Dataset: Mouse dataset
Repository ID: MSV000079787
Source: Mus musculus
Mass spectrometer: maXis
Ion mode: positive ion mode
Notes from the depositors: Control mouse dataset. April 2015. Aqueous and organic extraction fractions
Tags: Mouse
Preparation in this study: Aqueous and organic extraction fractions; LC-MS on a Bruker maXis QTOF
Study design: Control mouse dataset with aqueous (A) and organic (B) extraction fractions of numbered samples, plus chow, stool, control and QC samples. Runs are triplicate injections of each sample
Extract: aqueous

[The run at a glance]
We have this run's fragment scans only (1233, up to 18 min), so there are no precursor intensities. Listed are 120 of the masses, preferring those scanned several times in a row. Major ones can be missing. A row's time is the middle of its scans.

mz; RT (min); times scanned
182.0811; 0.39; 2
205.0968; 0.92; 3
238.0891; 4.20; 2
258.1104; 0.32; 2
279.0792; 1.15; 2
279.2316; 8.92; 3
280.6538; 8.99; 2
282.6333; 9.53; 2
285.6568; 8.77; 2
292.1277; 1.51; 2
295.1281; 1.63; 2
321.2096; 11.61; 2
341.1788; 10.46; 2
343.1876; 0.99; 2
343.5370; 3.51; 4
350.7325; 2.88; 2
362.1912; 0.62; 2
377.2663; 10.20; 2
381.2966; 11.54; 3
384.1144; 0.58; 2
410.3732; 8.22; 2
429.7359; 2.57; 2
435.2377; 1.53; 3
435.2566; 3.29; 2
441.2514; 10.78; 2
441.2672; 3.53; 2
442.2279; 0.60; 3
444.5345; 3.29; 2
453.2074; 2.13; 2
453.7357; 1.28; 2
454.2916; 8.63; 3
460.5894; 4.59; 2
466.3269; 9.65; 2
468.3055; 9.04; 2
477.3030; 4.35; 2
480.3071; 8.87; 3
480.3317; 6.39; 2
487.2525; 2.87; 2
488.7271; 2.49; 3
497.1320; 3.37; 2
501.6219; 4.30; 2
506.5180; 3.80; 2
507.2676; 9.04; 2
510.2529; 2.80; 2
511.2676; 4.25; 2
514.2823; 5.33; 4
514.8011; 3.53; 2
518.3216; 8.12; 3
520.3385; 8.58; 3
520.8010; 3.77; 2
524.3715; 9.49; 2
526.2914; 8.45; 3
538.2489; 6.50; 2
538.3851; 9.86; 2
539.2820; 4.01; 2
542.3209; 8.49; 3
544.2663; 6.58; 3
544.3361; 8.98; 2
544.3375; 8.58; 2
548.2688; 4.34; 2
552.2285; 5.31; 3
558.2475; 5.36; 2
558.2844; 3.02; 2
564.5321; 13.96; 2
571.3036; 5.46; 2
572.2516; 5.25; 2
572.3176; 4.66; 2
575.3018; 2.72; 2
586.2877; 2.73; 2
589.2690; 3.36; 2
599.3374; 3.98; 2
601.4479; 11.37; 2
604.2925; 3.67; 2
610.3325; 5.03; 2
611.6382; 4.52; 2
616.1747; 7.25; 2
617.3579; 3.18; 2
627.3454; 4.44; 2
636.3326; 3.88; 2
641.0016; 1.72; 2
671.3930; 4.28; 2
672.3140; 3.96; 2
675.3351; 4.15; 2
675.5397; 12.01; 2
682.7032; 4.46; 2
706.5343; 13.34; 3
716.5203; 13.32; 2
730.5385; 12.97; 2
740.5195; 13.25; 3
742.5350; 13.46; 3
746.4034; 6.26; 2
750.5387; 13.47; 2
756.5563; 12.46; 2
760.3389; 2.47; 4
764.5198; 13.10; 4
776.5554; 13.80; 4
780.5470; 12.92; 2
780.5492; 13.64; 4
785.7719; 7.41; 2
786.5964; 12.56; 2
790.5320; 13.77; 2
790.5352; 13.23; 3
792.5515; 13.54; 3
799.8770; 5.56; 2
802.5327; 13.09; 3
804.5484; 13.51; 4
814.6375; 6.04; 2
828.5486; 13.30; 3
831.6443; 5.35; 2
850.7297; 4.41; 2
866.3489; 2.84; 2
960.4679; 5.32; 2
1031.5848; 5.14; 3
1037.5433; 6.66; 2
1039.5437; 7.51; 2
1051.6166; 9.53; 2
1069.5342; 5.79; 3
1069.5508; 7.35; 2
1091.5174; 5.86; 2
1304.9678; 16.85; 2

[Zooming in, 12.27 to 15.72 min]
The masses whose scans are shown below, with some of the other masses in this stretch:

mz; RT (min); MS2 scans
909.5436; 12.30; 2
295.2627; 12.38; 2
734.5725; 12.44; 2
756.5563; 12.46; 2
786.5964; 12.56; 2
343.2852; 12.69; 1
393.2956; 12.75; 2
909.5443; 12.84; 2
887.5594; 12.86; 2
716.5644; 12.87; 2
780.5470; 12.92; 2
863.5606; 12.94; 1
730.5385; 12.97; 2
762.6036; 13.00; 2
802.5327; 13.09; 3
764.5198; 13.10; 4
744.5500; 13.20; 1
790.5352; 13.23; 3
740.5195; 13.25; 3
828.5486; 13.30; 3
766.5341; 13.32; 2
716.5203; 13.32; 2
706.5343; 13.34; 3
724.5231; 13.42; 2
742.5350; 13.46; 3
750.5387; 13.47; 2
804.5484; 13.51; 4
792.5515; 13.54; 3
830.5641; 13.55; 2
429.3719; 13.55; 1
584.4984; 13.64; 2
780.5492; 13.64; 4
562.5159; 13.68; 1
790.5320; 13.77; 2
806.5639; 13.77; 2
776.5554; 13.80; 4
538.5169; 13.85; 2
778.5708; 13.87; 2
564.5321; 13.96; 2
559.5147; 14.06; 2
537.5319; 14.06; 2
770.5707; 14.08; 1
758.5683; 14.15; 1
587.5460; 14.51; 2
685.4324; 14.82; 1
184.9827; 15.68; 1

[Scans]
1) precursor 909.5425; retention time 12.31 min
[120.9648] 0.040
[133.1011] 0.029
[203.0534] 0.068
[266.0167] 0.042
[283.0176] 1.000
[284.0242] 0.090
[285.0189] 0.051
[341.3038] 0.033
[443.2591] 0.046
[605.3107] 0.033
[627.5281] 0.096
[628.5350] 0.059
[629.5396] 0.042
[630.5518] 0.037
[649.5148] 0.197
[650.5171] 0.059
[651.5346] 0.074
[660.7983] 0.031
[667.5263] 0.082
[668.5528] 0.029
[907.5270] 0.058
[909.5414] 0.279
Likely formula C47H83O13P ([M+Na]+, ion C47H83NaO13P+). Likely class: Glycerophospholipids.

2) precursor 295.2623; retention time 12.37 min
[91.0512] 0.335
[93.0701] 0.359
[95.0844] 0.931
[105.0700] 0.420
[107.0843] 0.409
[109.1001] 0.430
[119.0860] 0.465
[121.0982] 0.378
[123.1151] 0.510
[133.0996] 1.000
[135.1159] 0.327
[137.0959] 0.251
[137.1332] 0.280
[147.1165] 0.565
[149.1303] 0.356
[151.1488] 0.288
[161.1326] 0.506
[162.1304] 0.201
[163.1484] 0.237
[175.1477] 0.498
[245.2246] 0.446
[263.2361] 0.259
Composition C19H35O2+; not identified further. Likely class: Fatty Acyls.
Annotated peaks:
- 263.2361 C18H31O+ loss of CH4O
- 245.2246 C18H29+
- 163.1484 C12H19+ loss of C7H16O2
- 161.1326 C12H17+
- 151.1488 C11H19+ loss of C8H16O2
- 149.1303 C11H17+ loss of C8H18O2
- 147.1165 C11H15+
- 137.1332 C10H17+ loss of C9H18O2
- 137.0959 C9H13O+ loss of C10H22O
- 135.1159 C10H15+ loss of C9H20O2
- 133.0996 C10H13+
- 123.1151 C9H15+ loss of C10H20O2
- 119.0860 C9H11+
- 109.1001 C8H13+ loss of C11H22O2
- 107.0843 C8H11+ loss of C11H24O2
- 105.0700 C8H9+
- 95.0844 C7H11+
- 93.0701 C7H9+

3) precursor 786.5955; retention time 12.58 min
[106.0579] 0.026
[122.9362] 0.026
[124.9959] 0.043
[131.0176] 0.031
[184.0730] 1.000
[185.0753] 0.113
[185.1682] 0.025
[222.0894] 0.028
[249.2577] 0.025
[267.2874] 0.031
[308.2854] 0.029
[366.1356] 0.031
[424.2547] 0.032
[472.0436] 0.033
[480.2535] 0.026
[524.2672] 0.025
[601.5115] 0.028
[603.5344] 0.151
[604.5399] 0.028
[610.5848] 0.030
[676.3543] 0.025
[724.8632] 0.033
phosphatidylcholine; PC 36:2; C44H84NO8P; [M+H]+. Sum composition; the individual chains are not resolved.
Annotated peaks:
- 603.5344 C39H71O4+ loss of C5H14NO4P

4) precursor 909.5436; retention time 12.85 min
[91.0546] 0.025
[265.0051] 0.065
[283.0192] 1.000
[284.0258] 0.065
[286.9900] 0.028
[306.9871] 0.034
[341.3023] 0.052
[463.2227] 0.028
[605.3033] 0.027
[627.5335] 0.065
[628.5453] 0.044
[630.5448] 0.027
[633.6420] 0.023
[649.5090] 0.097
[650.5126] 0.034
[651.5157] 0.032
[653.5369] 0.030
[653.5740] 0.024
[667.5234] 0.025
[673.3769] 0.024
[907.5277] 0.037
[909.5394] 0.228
Likely formula C47H83O13P ([M+Na]+, ion C47H83NaO13P+). Likely class: Glycerophospholipids.
Annotated peaks:
- 909.5394 C47H83NaO13P+ (precursor)
- 341.3023 C21H41O3+

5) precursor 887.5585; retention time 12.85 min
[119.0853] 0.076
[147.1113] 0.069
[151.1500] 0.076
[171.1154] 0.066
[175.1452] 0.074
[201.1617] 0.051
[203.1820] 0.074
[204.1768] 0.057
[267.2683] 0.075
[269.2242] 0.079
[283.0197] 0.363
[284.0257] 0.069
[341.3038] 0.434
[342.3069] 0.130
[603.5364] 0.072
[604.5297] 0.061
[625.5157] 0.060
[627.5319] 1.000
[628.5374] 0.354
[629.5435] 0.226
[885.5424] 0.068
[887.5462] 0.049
Likely formula C47H83O13P ([M+H]+, ion C47H84O13P+). Likely class: Glycerophospholipids.
Annotated peaks:
- 627.5319 C41H71O4+
- 603.5364 C39H71O4+
- 341.3038 C21H41O3+
- 269.2242 C20H29+
- 267.2683 C18H35O+
- 201.1617 C15H21+
- 171.1154 C13H15+
- 119.0853 C9H11+

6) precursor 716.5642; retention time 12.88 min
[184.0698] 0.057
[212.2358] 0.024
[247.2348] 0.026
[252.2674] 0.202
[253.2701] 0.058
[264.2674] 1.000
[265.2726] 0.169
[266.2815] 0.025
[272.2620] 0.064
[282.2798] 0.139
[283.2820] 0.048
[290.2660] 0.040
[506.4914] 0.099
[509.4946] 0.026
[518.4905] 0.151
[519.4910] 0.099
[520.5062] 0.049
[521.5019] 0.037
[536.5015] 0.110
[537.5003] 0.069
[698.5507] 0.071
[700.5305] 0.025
[M+H]+ of C40H77NO9. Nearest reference: HexCer 34:1;O3; the fit is partial. Belongs to hexosylceramide.
Annotated peaks:
- 536.5015 C34H66NO3+ loss of C6H12O6
- 520.5062 C34H66NO2+ loss of C6H12O7
- 518.4905 C34H64NO2+ loss of C6H14O7
- 506.4914 C33H64NO2+
- 282.2798 C18H36NO+
- 264.2674 C18H34N+
- 252.2674 C17H34N+

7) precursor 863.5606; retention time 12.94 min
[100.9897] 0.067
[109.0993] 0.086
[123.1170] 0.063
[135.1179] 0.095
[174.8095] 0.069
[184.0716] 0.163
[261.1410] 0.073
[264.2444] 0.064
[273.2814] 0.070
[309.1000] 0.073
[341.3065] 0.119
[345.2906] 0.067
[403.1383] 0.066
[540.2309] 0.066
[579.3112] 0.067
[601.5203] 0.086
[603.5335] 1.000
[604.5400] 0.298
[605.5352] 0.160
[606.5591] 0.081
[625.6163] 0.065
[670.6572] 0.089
Likely formula C45H83O13P ([M+H]+, ion C45H84O13P+). Likely class: Glycerophospholipids.
Annotated peaks:
- 625.6163 C40H81O4+
- 603.5335 C39H71O4+
- 601.5203 C39H69O4+
- 579.3112 C24H52O13P+
- 341.3065 C21H41O3+
- 135.1179 C10H15+
- 123.1170 C9H15+
- 109.0993 C8H13+

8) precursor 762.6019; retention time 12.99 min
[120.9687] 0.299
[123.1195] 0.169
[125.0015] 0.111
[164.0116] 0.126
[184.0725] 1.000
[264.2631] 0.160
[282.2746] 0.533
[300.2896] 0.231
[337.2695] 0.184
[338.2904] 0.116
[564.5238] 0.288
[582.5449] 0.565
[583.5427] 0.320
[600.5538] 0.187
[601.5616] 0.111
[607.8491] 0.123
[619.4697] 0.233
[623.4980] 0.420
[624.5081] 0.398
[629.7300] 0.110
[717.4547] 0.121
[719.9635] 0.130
Fragments are those of a phosphatidylcholine. Mass fits PC 34:0, C42H84NO8P, as [M+H]+.
Annotated peaks:
- 623.4980 C34H72O7P+ loss of C8H13NO
- 619.4697 C34H68O7P+ loss of C8H17NO
- 583.5427 C40H71O2+
- 582.5449 C36H72NO4+ loss of C6H13O4P
- 337.2695 C21H37O3+
- 300.2896 C18H38NO2+
- 282.2746 C18H36NO+
- 184.0725 C5H15NO4P+
- 120.9687 C2H2O4P+

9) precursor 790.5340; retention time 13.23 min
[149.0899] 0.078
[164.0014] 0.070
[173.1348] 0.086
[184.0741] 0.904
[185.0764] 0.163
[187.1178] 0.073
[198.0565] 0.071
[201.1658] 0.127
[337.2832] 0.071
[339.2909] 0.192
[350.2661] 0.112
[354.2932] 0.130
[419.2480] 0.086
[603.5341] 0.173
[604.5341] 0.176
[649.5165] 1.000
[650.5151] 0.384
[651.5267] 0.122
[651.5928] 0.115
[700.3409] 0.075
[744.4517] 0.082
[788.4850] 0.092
Composition C45H77NO8P+; not identified further. Likely class: Glycerophospholipids.
Annotated peaks:
- 649.5165 C43H69O4+ loss of C2H8NO4P
- 603.5341 C39H71O4+ loss of C6H6NO4P
- 350.2661 C21H36NO3+
- 337.2832 C18H42O3P+

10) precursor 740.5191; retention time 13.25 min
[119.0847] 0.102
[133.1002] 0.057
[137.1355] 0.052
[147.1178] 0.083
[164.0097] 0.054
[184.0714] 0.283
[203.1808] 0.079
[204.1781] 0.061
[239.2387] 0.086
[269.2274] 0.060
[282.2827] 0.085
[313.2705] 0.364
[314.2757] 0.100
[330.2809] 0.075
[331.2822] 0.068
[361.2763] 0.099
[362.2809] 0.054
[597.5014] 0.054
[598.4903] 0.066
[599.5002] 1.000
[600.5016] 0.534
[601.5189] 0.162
Composition C41H75NO8P+; not identified further. Likely class: Glycerophospholipids.
Annotated peaks:
- 601.5189 C39H69O4+ loss of C2H6NO4P
- 599.5002 C39H67O4+ loss of C2H8NO4P
- 598.4903 C35H69NO4P+ loss of C6H6O4
- 331.2822 C19H39O4+
- 330.2809 C22H36NO+
- 313.2705 C19H37O3+
- 269.2274 C20H29+
- 239.2387 C16H31O+
- 203.1808 C15H23+
- 184.0714 C5H15NO4P+
- 164.0097 C4H7NO4P+
- 147.1178 C11H15+
- 133.1002 C10H13+
- 119.0847 C9H11+

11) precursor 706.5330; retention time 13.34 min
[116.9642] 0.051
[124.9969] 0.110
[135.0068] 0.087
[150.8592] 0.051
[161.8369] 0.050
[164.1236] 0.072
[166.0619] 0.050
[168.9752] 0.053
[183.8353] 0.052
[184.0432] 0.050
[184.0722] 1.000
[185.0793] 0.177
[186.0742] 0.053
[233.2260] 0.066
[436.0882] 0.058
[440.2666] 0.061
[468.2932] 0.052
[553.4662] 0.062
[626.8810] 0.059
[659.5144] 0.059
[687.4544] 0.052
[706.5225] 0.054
phosphatidylcholine; PC 30:0; C38H76NO8P; [M+H]+.
Annotated peaks:
- 233.2260 C17H29+
- 185.0793 C9H13O4+
- 184.0722 C5H15NO4P+
- 166.0619 C5H13NO3P+

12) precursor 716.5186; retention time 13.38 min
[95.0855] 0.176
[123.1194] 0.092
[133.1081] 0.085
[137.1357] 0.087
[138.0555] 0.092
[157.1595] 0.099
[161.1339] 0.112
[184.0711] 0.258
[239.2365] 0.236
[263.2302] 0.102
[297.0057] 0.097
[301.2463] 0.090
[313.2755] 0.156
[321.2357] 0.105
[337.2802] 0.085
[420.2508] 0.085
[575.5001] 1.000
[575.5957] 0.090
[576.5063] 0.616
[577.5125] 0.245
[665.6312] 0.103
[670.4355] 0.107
Composition C39H75NO8P+; not identified further. Likely class: Glycerophospholipids.
Annotated peaks:
- 576.5063 C33H71NO4P+ loss of C6H4O4
- 575.5001 C37H67O4+ loss of C2H8NO4P
- 420.2508 C20H39NO6P+
- 239.2365 C16H31O+
- 184.0711 C5H15NO4P+
- 157.1595 C10H21O+
- 138.0555 C7H8NO2+
- 95.0855 C7H11+

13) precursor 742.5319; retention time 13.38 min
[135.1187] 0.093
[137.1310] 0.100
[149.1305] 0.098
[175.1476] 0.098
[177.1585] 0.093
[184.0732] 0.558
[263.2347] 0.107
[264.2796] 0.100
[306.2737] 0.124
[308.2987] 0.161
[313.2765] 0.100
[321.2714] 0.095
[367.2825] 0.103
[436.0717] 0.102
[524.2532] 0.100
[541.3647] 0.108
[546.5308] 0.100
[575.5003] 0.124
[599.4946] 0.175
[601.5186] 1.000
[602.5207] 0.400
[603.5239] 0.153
Composition C41H77NO8P+; not identified further. Likely class: Glycerophospholipids.
Annotated peaks:
- 601.5186 C39H69O4+ loss of C2H8NO4P
- 575.5003 C37H67O4+ loss of C4H10NO4P
- 541.3647 C30H54O6P+
- 367.2825 C22H39O4+
- 263.2347 C18H31O+
- 175.1476 C13H19+
- 149.1305 C11H17+
- 137.1310 C10H17+

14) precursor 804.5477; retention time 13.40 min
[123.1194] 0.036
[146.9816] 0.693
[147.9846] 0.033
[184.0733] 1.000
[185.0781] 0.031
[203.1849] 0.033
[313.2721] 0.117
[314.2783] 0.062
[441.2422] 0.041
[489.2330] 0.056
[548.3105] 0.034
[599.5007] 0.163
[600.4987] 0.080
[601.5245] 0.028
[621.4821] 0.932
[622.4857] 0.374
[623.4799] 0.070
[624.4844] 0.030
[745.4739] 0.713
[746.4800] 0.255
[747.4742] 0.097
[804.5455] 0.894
Composition C44H80NNaO8P+; not identified further. Likely class: Glycerophospholipids.
Annotated peaks:
- 804.5455 C44H80NNaO8P+ (precursor)
- 745.4739 C41H71NaO8P+ loss of C3H9N
- 489.2330 C25H39NaO6P+
- 314.2783 C20H37NNa+
- 313.2721 C19H37O3+
- 146.9816 C2H5NaO4P+

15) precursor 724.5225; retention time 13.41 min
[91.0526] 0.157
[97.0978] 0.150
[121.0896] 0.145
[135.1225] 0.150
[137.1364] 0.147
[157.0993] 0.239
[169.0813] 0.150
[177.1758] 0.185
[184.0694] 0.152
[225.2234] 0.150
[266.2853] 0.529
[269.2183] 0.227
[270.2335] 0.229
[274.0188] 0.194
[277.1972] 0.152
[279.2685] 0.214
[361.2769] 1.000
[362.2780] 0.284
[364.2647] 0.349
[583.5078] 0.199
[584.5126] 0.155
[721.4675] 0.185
Composition C41H75NO7P+; not identified further. Likely class: Glycerophospholipids.
Annotated peaks:
- 584.5126 C35H71NO3P+ loss of C6H4O4
- 583.5078 C39H67O3+ loss of C2H8NO4P
- 279.2685 C19H35O+
- 266.2853 C18H36N+
- 157.0993 C12H13+
- 91.0526 C7H7+

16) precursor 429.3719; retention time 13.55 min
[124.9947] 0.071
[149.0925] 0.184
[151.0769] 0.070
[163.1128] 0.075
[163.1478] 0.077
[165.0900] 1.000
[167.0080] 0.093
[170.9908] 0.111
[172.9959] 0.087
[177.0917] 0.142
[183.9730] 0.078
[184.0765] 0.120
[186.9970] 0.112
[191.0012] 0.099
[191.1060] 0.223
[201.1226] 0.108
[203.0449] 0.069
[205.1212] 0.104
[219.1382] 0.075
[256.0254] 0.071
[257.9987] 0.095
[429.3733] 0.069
Composition C29H49O2+; not identified further.
Annotated peaks:
- 429.3733 C29H49O2+ (precursor)
- 219.1382 C14H19O2+
- 205.1212 C13H17O2+
- 191.1060 C12H15O2+
- 177.0917 C11H13O2+
- 165.0900 C10H13O2+
- 163.1478 C12H19+
- 163.1128 C11H15O+

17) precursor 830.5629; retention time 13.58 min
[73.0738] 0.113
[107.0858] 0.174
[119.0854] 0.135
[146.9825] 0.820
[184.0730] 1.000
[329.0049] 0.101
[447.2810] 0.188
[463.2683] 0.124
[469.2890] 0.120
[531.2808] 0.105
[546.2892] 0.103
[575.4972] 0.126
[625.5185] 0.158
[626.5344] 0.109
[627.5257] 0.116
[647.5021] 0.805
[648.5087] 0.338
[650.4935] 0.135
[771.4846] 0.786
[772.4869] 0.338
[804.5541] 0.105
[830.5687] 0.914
Best ion formula, uncertain: C46H82NNaO8P+.
Annotated peaks:
- 771.4846 C43H73NaO8P+ loss of C3H9N
- 546.2892 C28H46NNaO6P+
- 531.2808 C28H45NaO6P+
- 119.0854 C9H11+
- 107.0858 C8H11+

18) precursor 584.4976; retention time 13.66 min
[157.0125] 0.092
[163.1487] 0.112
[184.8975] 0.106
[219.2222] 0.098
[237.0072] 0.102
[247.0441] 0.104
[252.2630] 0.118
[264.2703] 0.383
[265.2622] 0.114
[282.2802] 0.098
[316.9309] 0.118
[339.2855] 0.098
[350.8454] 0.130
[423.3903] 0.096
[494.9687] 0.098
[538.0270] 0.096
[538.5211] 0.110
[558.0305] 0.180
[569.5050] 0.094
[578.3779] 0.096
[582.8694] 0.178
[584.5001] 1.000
Best ion formula, uncertain: C38H66NO3+. A better scan would help confirm this.

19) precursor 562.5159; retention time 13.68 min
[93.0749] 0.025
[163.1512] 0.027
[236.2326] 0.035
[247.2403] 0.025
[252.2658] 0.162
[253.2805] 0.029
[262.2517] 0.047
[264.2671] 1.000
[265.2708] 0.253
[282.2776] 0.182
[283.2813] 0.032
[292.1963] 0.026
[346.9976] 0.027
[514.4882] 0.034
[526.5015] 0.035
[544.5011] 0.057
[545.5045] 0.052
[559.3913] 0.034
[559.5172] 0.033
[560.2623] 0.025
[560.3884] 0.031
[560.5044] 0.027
Lipid: Cer 18:1;O2/18:2 (C36H67NO3, [M+H]+).
Annotated peaks:
- 544.5011 C36H66NO2+ loss of H2O
- 282.2776 C18H36NO+
- 264.2671 C18H34N+
- 262.2517 C18H32N+
- 252.2658 C17H34N+

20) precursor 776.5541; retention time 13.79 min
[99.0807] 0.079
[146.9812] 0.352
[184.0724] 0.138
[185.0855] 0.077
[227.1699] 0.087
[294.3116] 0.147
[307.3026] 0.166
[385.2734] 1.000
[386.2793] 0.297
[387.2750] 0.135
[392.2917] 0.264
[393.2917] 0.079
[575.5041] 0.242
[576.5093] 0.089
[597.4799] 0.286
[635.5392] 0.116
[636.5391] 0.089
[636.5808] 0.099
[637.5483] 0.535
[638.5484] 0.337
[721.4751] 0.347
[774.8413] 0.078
Composition C45H79NO7P+; not identified further. Likely class: Glycerophospholipids.
Annotated peaks:
- 635.5392 C43H71O3+ loss of C2H8NO4P
- 575.5041 C37H67O4+
- 294.3116 C20H40N+
- 184.0724 C5H15NO4P+
- 99.0807 C6H11O+

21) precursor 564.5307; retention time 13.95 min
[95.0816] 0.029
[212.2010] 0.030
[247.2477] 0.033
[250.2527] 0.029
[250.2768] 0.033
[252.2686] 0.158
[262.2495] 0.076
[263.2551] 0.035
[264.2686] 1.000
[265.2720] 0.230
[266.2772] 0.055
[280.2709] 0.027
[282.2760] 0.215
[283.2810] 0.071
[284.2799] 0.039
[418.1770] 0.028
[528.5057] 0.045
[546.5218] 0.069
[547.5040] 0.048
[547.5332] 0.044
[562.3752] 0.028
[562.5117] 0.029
ceramide; Cer 18:1;O2/18:1; C36H69NO3; [M+H]+.
Annotated peaks:
- 547.5040 C36H67O3+ loss of NH3
- 546.5218 C36H68NO2+ loss of H2O
- 528.5057 C36H66NO+ loss of 2 H2O
- 282.2760 C18H36NO+
- 264.2686 C18H34N+
- 262.2495 C18H32N+
- 252.2686 C17H34N+

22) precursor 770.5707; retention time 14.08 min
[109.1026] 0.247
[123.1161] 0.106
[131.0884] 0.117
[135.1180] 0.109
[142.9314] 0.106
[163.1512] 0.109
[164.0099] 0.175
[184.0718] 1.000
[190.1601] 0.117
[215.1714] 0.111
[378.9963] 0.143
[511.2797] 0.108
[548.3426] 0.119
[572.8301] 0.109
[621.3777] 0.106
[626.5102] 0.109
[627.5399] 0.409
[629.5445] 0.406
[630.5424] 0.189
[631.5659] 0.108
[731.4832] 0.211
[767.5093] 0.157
Best ion formula, uncertain: C43H81NO8P+. Likely class: Glycerophospholipids.
Annotated peaks:
- 631.5659 C41H75O4+ loss of C2H6NO4P
- 630.5424 C40H72NO4+ loss of C3H9O4P
- 629.5445 C41H73O4+ loss of C2H8NO4P
- 190.1601 C13H20N+
- 184.0718 C5H15NO4P+
- 164.0099 C4H7NO4P+
- 135.1180 C10H15+
- 123.1161 C9H15+

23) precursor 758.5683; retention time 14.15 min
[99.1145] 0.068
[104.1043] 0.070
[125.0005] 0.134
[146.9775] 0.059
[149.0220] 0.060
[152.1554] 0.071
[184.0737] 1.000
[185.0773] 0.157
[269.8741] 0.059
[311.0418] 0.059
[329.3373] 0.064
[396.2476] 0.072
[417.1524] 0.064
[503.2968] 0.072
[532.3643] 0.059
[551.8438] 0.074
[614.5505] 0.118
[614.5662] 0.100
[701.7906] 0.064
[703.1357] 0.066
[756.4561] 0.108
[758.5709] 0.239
Composition C42H81NO8P+; not identified further. Likely class: Glycerophospholipids.
Annotated peaks:
- 758.5709 C42H81NO8P+ (precursor)
- 614.5505 C40H72NO3+
- 329.3373 C21H45O2+
- 149.0220 C8H5O3+
- 125.0005 C2H6O4P+
- 99.1145 C7H15+

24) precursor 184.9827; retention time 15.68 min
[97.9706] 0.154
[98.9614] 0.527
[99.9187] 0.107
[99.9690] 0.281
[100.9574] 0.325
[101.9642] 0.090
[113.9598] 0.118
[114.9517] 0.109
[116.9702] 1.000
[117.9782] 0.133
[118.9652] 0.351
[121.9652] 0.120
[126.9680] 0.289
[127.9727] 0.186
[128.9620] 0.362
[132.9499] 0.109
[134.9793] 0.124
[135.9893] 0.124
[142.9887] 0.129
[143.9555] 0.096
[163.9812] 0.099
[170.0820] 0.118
Reads as inorganic or metal-containing ion.

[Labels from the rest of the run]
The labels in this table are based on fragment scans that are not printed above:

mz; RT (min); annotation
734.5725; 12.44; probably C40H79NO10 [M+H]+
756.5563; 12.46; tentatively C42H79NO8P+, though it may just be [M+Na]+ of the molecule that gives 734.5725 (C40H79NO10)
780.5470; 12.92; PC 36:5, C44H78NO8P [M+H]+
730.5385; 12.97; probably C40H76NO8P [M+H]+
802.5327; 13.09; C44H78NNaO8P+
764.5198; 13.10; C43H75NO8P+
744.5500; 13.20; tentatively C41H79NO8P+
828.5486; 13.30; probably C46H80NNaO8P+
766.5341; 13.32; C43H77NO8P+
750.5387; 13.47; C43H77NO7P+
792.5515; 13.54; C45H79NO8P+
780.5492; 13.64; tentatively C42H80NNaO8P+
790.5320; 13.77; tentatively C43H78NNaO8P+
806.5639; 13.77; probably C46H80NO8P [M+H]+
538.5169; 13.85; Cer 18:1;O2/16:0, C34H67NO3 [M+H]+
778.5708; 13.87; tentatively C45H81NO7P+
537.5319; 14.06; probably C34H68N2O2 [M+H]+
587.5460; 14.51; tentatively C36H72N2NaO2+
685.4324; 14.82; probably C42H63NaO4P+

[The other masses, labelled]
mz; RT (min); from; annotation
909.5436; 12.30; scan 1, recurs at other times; probably C47H83O13P [M+Na]+ (perhaps background, or a peak's tail)
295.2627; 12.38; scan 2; C19H35O2+
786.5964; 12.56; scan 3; PC 36:2, C44H84NO8P [M+H]+
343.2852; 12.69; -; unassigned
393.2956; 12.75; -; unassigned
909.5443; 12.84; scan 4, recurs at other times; probably C47H83O13P [M+Na]+ (perhaps background, or a peak's tail)
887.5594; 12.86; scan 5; probably C47H83O13P [M+H]+
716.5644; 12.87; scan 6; tentatively HexCer 34:1;O3 or an isomer, C40H77NO9 [M+H]+
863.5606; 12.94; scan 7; probably C45H83O13P [M+H]+
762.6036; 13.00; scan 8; PC 34:0, C42H84NO8P [M+H]+
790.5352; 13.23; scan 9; C45H77NO8P+
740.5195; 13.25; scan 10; C41H75NO8P+
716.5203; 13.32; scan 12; C39H75NO8P+
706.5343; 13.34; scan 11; PC 30:0, C38H76NO8P [M+H]+
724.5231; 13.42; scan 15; C41H75NO7P+
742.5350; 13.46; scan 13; C41H77NO8P+
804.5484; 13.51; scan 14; C44H80NNaO8P+
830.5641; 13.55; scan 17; tentatively C46H82NNaO8P+
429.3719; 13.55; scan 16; C29H49O2+
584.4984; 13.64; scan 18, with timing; tentatively C38H66NO3+, though it may just be [M+Na]+ of the molecule that gives 562.5159 (Cer 18:1;O2/18:2)
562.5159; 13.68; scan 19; Cer 18:1;O2/18:2, C36H67NO3 [M+H]+
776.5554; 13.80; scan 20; C45H79NO7P+
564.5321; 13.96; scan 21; Cer 18:1;O2/18:1, C36H69NO3 [M+H]+
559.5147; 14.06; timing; probably [M+Na]+ of the molecule that gives 537.5319 (C34H68N2O2)
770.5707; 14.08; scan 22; tentatively C43H81NO8P+
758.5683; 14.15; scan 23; C42H81NO8P+
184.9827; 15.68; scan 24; probably an inorganic or metal-containing ion

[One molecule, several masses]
- At 14.06 min, 2 masses probably come from one molecule, C34H68N2O2: 537.5319 [M+H]+ and 559.5147 [M+Na]+.